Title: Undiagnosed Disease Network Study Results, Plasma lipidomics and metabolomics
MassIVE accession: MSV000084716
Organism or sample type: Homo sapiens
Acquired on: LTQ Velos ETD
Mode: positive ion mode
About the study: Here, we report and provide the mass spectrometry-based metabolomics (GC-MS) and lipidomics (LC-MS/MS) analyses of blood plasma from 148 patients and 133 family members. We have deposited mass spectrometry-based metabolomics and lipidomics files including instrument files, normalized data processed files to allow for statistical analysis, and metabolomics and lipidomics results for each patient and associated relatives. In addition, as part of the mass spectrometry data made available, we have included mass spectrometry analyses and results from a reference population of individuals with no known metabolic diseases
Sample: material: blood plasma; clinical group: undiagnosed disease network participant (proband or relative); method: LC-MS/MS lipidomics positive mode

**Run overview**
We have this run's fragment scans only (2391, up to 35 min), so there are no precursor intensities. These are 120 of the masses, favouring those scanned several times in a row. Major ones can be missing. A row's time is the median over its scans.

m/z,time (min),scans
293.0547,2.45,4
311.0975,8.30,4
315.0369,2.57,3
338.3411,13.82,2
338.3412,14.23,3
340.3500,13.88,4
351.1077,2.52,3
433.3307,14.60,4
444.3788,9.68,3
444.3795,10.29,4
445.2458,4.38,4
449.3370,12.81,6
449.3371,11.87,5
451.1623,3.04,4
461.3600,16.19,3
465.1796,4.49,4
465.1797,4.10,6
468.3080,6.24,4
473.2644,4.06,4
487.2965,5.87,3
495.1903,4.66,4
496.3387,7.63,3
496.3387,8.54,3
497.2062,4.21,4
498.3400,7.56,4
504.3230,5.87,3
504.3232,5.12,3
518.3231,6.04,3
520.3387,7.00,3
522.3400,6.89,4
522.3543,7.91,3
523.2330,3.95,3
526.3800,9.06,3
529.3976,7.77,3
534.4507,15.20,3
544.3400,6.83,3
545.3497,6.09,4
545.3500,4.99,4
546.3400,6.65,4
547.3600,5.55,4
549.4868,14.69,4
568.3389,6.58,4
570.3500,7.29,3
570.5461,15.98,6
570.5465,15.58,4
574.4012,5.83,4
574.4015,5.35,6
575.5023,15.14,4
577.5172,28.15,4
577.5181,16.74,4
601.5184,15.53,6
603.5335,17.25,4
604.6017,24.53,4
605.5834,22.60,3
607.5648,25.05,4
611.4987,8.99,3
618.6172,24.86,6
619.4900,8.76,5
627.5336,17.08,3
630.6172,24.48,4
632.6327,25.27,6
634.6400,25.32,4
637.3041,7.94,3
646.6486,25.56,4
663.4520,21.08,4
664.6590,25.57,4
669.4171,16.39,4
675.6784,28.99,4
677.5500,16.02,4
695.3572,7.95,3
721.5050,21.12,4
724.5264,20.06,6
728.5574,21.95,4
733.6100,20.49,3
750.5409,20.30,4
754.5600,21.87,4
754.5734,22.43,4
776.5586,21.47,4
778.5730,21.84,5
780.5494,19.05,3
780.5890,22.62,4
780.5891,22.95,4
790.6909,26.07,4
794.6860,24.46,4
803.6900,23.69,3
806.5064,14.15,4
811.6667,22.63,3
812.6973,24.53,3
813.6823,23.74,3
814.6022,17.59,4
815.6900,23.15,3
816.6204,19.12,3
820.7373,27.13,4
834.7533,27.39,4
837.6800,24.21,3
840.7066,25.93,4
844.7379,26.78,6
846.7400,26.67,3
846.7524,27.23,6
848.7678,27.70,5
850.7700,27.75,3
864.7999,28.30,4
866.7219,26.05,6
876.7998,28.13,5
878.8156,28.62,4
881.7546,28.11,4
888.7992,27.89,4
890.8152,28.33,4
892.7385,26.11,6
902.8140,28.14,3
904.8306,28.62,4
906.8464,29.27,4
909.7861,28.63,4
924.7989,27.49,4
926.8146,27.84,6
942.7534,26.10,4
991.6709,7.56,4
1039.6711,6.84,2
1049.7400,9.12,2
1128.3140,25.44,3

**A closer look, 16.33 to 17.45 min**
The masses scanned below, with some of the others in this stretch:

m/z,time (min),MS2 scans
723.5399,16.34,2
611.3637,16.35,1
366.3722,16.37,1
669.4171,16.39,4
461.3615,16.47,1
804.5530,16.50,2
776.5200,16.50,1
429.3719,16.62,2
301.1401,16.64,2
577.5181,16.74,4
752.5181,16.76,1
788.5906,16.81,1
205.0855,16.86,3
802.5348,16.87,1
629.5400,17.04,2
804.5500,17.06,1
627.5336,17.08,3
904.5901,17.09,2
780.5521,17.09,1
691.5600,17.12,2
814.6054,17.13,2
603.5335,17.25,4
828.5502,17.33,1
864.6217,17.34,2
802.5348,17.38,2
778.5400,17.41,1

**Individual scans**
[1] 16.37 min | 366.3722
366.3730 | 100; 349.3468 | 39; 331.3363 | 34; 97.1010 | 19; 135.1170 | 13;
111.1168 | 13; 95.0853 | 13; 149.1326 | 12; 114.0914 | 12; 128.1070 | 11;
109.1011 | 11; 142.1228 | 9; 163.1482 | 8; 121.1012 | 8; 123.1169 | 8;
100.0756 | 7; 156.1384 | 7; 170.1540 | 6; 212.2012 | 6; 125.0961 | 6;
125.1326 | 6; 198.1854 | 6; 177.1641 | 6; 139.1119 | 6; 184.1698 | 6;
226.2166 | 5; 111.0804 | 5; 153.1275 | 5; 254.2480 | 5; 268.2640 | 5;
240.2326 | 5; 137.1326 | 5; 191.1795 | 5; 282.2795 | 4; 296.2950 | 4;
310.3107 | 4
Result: Ion C24H48NO+, likely [M+H]+ of C24H47NO; structure open. Confidence 0.98. Class: Fatty Acyls.
Peak formulas, by exact mass:
95.0853 C7H11+
97.1010 C7H13+
100.0756 C5H10NO+
109.1011 C8H13+
111.0804 C7H11O+
111.1168 C8H15+
114.0914 C6H12NO+
121.1012 C9H13+
123.1169 C9H15+
125.0961 C8H13O+
125.1326 C9H17+
128.1070 C7H14NO+
135.1170 C10H15+
137.1326 C10H17+
139.1119 C9H15O+
142.1228 C8H16NO+
149.1326 C11H17+
153.1275 C10H17O+
156.1384 C9H18NO+
163.1482 C12H19+
170.1540 C10H20NO+
177.1641 C13H21+
184.1698 C11H22NO+
191.1795 C14H23+
198.1854 C12H24NO+
212.2012 C13H26NO+
226.2166 C14H28NO+
240.2326 C15H30NO+
254.2480 C16H32NO+
268.2640 C17H34NO+ (C7H14 lost)
282.2795 C18H36NO+ (C6H12 lost)
296.2950 C19H38NO+ (C5H10 lost)
310.3107 C20H40NO+ (C4H8 lost)
331.3363 C24H43+ (H2O + NH3 lost)
349.3468 C24H45O+ (NH3 lost)
366.3730 C24H48NO+ precursor

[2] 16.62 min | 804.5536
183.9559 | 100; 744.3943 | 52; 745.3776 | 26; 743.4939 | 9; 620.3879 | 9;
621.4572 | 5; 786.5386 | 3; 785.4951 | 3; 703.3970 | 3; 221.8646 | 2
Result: Composition C46H79NO8P+; not identified further. Confidence 0.96. Class: Glycerophospholipids. This scan alone may not settle the call.

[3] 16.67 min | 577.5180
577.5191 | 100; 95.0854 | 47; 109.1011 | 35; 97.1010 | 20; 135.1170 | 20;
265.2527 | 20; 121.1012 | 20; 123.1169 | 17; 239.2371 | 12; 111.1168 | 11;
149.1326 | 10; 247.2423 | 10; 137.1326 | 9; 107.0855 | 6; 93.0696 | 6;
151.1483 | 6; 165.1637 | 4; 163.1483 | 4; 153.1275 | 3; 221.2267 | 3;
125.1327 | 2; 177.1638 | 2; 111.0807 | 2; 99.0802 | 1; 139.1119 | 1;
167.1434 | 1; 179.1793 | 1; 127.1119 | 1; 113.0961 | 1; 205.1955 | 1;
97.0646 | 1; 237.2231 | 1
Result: Composition C37H69O4+; not identified further. Confidence 1.00. Class: Glycerolipids.
Peak formulas, by exact mass:
93.0696 C7H9+
95.0854 C7H11+
97.1010 C7H13+
107.0855 C8H11+
109.1011 C8H13+
111.1168 C8H15+
121.1012 C9H13+
123.1169 C9H15+
125.1327 C9H17+
135.1170 C10H15+
137.1326 C10H17+
149.1326 C11H17+
151.1483 C11H19+
153.1275 C10H17O+
163.1483 C12H19+
165.1637 C12H21+
221.2267 C16H29+
239.2371 C16H31O+
247.2423 C18H31+
265.2527 C18H33O+
577.5191 C37H69O4+ precursor

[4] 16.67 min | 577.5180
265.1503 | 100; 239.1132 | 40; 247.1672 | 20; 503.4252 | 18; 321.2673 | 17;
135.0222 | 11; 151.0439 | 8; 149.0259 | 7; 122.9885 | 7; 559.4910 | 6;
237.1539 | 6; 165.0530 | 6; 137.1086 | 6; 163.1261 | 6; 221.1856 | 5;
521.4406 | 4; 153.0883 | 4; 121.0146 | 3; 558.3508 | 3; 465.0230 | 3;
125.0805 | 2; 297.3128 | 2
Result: Composition C37H69O4+; not identified further. This scan alone may not settle the call. Much of the strong signal is not assigned to this ion.

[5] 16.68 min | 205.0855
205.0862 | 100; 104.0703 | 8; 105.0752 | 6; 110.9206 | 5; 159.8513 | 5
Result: Ion formula probably C12H13O3+.

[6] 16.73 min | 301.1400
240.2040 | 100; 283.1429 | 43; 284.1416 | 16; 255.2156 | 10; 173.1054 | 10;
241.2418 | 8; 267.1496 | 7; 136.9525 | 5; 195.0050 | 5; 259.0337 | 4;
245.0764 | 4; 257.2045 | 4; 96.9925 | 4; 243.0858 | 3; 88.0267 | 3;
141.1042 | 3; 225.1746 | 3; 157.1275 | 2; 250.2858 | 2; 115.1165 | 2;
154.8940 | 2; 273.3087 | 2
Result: Ion formula probably C16H22NaO4+. This scan alone may not settle the call.

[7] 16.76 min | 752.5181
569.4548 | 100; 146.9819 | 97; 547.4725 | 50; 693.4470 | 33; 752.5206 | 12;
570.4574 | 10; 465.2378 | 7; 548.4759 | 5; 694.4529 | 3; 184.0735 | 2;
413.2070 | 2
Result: Ion C40H76NNaO8P+, likely [M+Na]+ of C40H76NO8P; structure open. Confidence 0.99. Class: Glycerophospholipids.
Peak formulas, by exact mass:
146.9819 C2H5NaO4P+
465.2378 C23H39NaO6P+
547.4725 C35H63O4+
693.4470 C37H67NaO8P+ (C3H9N lost)
752.5206 C40H76NNaO8P+ precursor

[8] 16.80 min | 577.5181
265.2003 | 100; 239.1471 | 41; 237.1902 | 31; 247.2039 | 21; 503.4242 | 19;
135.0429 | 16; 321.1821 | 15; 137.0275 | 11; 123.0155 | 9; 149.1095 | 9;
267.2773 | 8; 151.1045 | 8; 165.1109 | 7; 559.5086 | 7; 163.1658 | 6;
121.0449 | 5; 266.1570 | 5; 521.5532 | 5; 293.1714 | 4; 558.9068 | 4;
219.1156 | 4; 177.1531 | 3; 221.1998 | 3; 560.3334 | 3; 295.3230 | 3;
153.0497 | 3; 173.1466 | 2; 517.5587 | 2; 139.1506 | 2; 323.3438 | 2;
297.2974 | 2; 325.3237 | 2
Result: Composition C37H69O4+; not identified further. This scan alone may not settle the call. Much of the strong signal is not assigned to this ion.

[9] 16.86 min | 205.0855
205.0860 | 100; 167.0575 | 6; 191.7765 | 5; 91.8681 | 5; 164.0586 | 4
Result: Composition C12H13O3+; not identified further. This scan alone may not settle the call.

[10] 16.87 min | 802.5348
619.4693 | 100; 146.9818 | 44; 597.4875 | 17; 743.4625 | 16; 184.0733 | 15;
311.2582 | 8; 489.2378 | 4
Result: Ion C44H78NNaO8P+, likely [M+Na]+ of C44H78NO8P; structure open. Confidence 0.98. Class: Glycerophospholipids.
Peak formulas, by exact mass:
146.9818 C2H5NaO4P+
311.2582 C19H35O3+
489.2378 C25H39NaO6P+
597.4875 C39H65O4+
743.4625 C41H69NaO8P+ (C3H9N lost)

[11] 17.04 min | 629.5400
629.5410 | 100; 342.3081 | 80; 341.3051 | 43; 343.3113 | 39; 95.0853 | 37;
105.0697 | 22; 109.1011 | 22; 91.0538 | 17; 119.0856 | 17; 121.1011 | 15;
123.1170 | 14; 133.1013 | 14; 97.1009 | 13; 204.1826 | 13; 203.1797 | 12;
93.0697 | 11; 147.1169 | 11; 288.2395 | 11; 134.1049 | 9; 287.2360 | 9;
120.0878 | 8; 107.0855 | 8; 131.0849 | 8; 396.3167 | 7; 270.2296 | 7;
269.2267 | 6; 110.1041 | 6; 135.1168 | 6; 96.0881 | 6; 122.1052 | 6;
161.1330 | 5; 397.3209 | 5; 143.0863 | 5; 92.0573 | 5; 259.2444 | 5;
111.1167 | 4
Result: Ion formula probably C41H71O4+. The selected precursor is its M+2 isotope peak. Confidence 0.82.

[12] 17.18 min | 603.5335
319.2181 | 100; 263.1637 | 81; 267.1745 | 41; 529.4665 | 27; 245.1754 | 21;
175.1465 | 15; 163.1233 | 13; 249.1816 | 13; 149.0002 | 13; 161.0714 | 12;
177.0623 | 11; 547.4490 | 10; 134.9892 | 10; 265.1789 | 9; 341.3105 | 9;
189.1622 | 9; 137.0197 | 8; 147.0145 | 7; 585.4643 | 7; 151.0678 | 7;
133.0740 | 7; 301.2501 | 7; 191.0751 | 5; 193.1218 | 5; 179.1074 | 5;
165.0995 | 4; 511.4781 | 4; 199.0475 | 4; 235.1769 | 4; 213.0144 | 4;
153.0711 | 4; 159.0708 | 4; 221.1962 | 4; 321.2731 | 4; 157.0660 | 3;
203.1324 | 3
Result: Ion formula probably C39H71O4+.

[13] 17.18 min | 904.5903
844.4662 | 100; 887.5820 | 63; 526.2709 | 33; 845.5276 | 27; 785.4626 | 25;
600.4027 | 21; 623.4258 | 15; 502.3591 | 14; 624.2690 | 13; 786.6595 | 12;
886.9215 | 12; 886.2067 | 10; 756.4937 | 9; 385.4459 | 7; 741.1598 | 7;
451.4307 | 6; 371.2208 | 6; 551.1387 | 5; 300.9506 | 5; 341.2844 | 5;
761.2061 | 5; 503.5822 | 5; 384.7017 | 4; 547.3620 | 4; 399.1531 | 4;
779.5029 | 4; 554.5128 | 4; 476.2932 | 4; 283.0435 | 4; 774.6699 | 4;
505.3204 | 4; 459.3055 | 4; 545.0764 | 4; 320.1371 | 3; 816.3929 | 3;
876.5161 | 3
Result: Ion formula probably C47H87NO13P+.

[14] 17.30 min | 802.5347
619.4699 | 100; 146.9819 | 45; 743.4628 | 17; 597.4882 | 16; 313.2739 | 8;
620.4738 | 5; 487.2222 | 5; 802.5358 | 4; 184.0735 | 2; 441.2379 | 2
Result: Ion C44H78NNaO8P+, likely [M+Na]+ of C44H78NO8P; structure open. Confidence 0.99. Class: Glycerophospholipids.
Peak formulas, by exact mass:
146.9819 C2H5NaO4P+
313.2739 C19H37O3+
487.2222 C25H37NaO6P+
597.4882 C39H65O4+
743.4628 C41H69NaO8P+ (C3H9N lost)
802.5358 C44H78NNaO8P+ precursor

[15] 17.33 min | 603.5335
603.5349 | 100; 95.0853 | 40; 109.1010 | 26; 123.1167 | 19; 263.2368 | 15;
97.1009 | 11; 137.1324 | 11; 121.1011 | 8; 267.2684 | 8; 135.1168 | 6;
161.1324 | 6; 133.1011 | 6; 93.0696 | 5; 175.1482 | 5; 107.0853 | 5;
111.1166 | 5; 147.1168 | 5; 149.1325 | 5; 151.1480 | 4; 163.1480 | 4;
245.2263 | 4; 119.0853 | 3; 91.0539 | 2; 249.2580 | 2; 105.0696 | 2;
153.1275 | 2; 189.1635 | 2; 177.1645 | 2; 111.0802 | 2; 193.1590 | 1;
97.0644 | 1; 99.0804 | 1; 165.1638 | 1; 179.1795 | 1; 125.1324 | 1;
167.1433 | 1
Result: Ion C39H71O4+, likely [M+H-H2O]+ of C39H72O5; structure open. Confidence 0.92. Class: Glycerolipids.
Peak formulas, by exact mass:
91.0539 C7H7+
93.0696 C7H9+
95.0853 C7H11+
97.1009 C7H13+
105.0696 C8H9+
107.0853 C8H11+
109.1010 C8H13+
111.1166 C8H15+
119.0853 C9H11+
121.1011 C9H13+
123.1167 C9H15+
133.1011 C10H13+
135.1168 C10H15+
137.1324 C10H17+
147.1168 C11H15+
149.1325 C11H17+
151.1480 C11H19+
153.1275 C10H17O+
161.1324 C12H17+
163.1480 C12H19+
175.1482 C13H19+
177.1645 C13H21+
189.1635 C14H21+
245.2263 C18H29+
249.2580 C18H33+
263.2368 C18H31O+
267.2684 C18H35O+
603.5349 C39H71O4+ precursor

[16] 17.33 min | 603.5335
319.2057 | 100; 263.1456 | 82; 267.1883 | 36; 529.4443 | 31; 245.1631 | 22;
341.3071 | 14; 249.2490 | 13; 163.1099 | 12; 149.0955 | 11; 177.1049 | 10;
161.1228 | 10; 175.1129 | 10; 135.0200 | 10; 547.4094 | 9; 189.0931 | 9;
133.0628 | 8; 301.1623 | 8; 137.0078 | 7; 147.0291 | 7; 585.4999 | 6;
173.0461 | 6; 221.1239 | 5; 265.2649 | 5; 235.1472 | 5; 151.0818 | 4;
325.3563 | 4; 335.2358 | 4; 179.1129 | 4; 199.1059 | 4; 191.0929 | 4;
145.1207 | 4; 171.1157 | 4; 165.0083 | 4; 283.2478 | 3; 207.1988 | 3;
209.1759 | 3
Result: Ion formula probably C39H71O4+. This scan alone may not settle the call.

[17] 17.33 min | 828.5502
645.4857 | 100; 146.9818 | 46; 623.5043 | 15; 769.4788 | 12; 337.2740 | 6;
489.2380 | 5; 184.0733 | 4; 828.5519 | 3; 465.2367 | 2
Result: Ion C46H80NNaO8P+, likely [M+Na]+ of C46H80NO8P; structure open. Confidence 0.99. Class: Glycerophospholipids.
Peak formulas, by exact mass:
146.9818 C2H5NaO4P+
337.2740 C21H37O3+
489.2380 C25H39NaO6P+
623.5043 C41H67O4+
769.4788 C43H71NaO8P+ (C3H9N lost)
828.5519 C46H80NNaO8P+ precursor

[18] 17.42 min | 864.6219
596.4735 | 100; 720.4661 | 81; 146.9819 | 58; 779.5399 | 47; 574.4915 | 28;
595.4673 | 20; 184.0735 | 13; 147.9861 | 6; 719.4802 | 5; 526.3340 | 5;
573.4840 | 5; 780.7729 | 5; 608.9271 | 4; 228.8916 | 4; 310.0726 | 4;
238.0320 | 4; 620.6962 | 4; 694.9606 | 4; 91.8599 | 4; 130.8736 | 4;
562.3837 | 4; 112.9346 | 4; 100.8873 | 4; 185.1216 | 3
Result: Ion formula probably C46H90NO11S+. This scan alone may not settle the call.

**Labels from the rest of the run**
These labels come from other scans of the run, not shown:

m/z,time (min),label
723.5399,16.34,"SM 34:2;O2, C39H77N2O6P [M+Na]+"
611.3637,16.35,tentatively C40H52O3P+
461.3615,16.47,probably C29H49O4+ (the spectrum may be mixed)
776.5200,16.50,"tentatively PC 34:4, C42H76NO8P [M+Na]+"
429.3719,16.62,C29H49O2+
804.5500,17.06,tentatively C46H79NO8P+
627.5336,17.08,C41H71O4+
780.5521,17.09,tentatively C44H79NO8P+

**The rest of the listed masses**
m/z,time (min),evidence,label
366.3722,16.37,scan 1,probably C24H47NO [M+H]+
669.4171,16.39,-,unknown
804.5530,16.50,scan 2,probably C46H79NO8P+
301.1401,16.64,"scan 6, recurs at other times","tentatively C16H22NaO4+ (perhaps background, or a peak's tail)"
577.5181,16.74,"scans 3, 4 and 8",C37H69O4+
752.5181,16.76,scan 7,probably C40H76NO8P [M+Na]+
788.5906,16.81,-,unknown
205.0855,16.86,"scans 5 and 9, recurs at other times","tentatively C12H13O3+ (perhaps background, or a peak's tail)"
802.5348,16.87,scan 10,probably C44H78NO8P [M+Na]+
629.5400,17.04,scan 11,perhaps an isotope peak of C41H71O4+
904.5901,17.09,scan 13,tentatively C47H87NO13P+
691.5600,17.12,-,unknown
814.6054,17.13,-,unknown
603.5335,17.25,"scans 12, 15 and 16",probably C39H72O5 [M+H-H2O]+
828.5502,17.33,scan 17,probably C46H80NO8P [M+Na]+
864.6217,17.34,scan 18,tentatively C46H90NO11S+
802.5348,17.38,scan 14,probably C44H78NO8P [M+Na]+
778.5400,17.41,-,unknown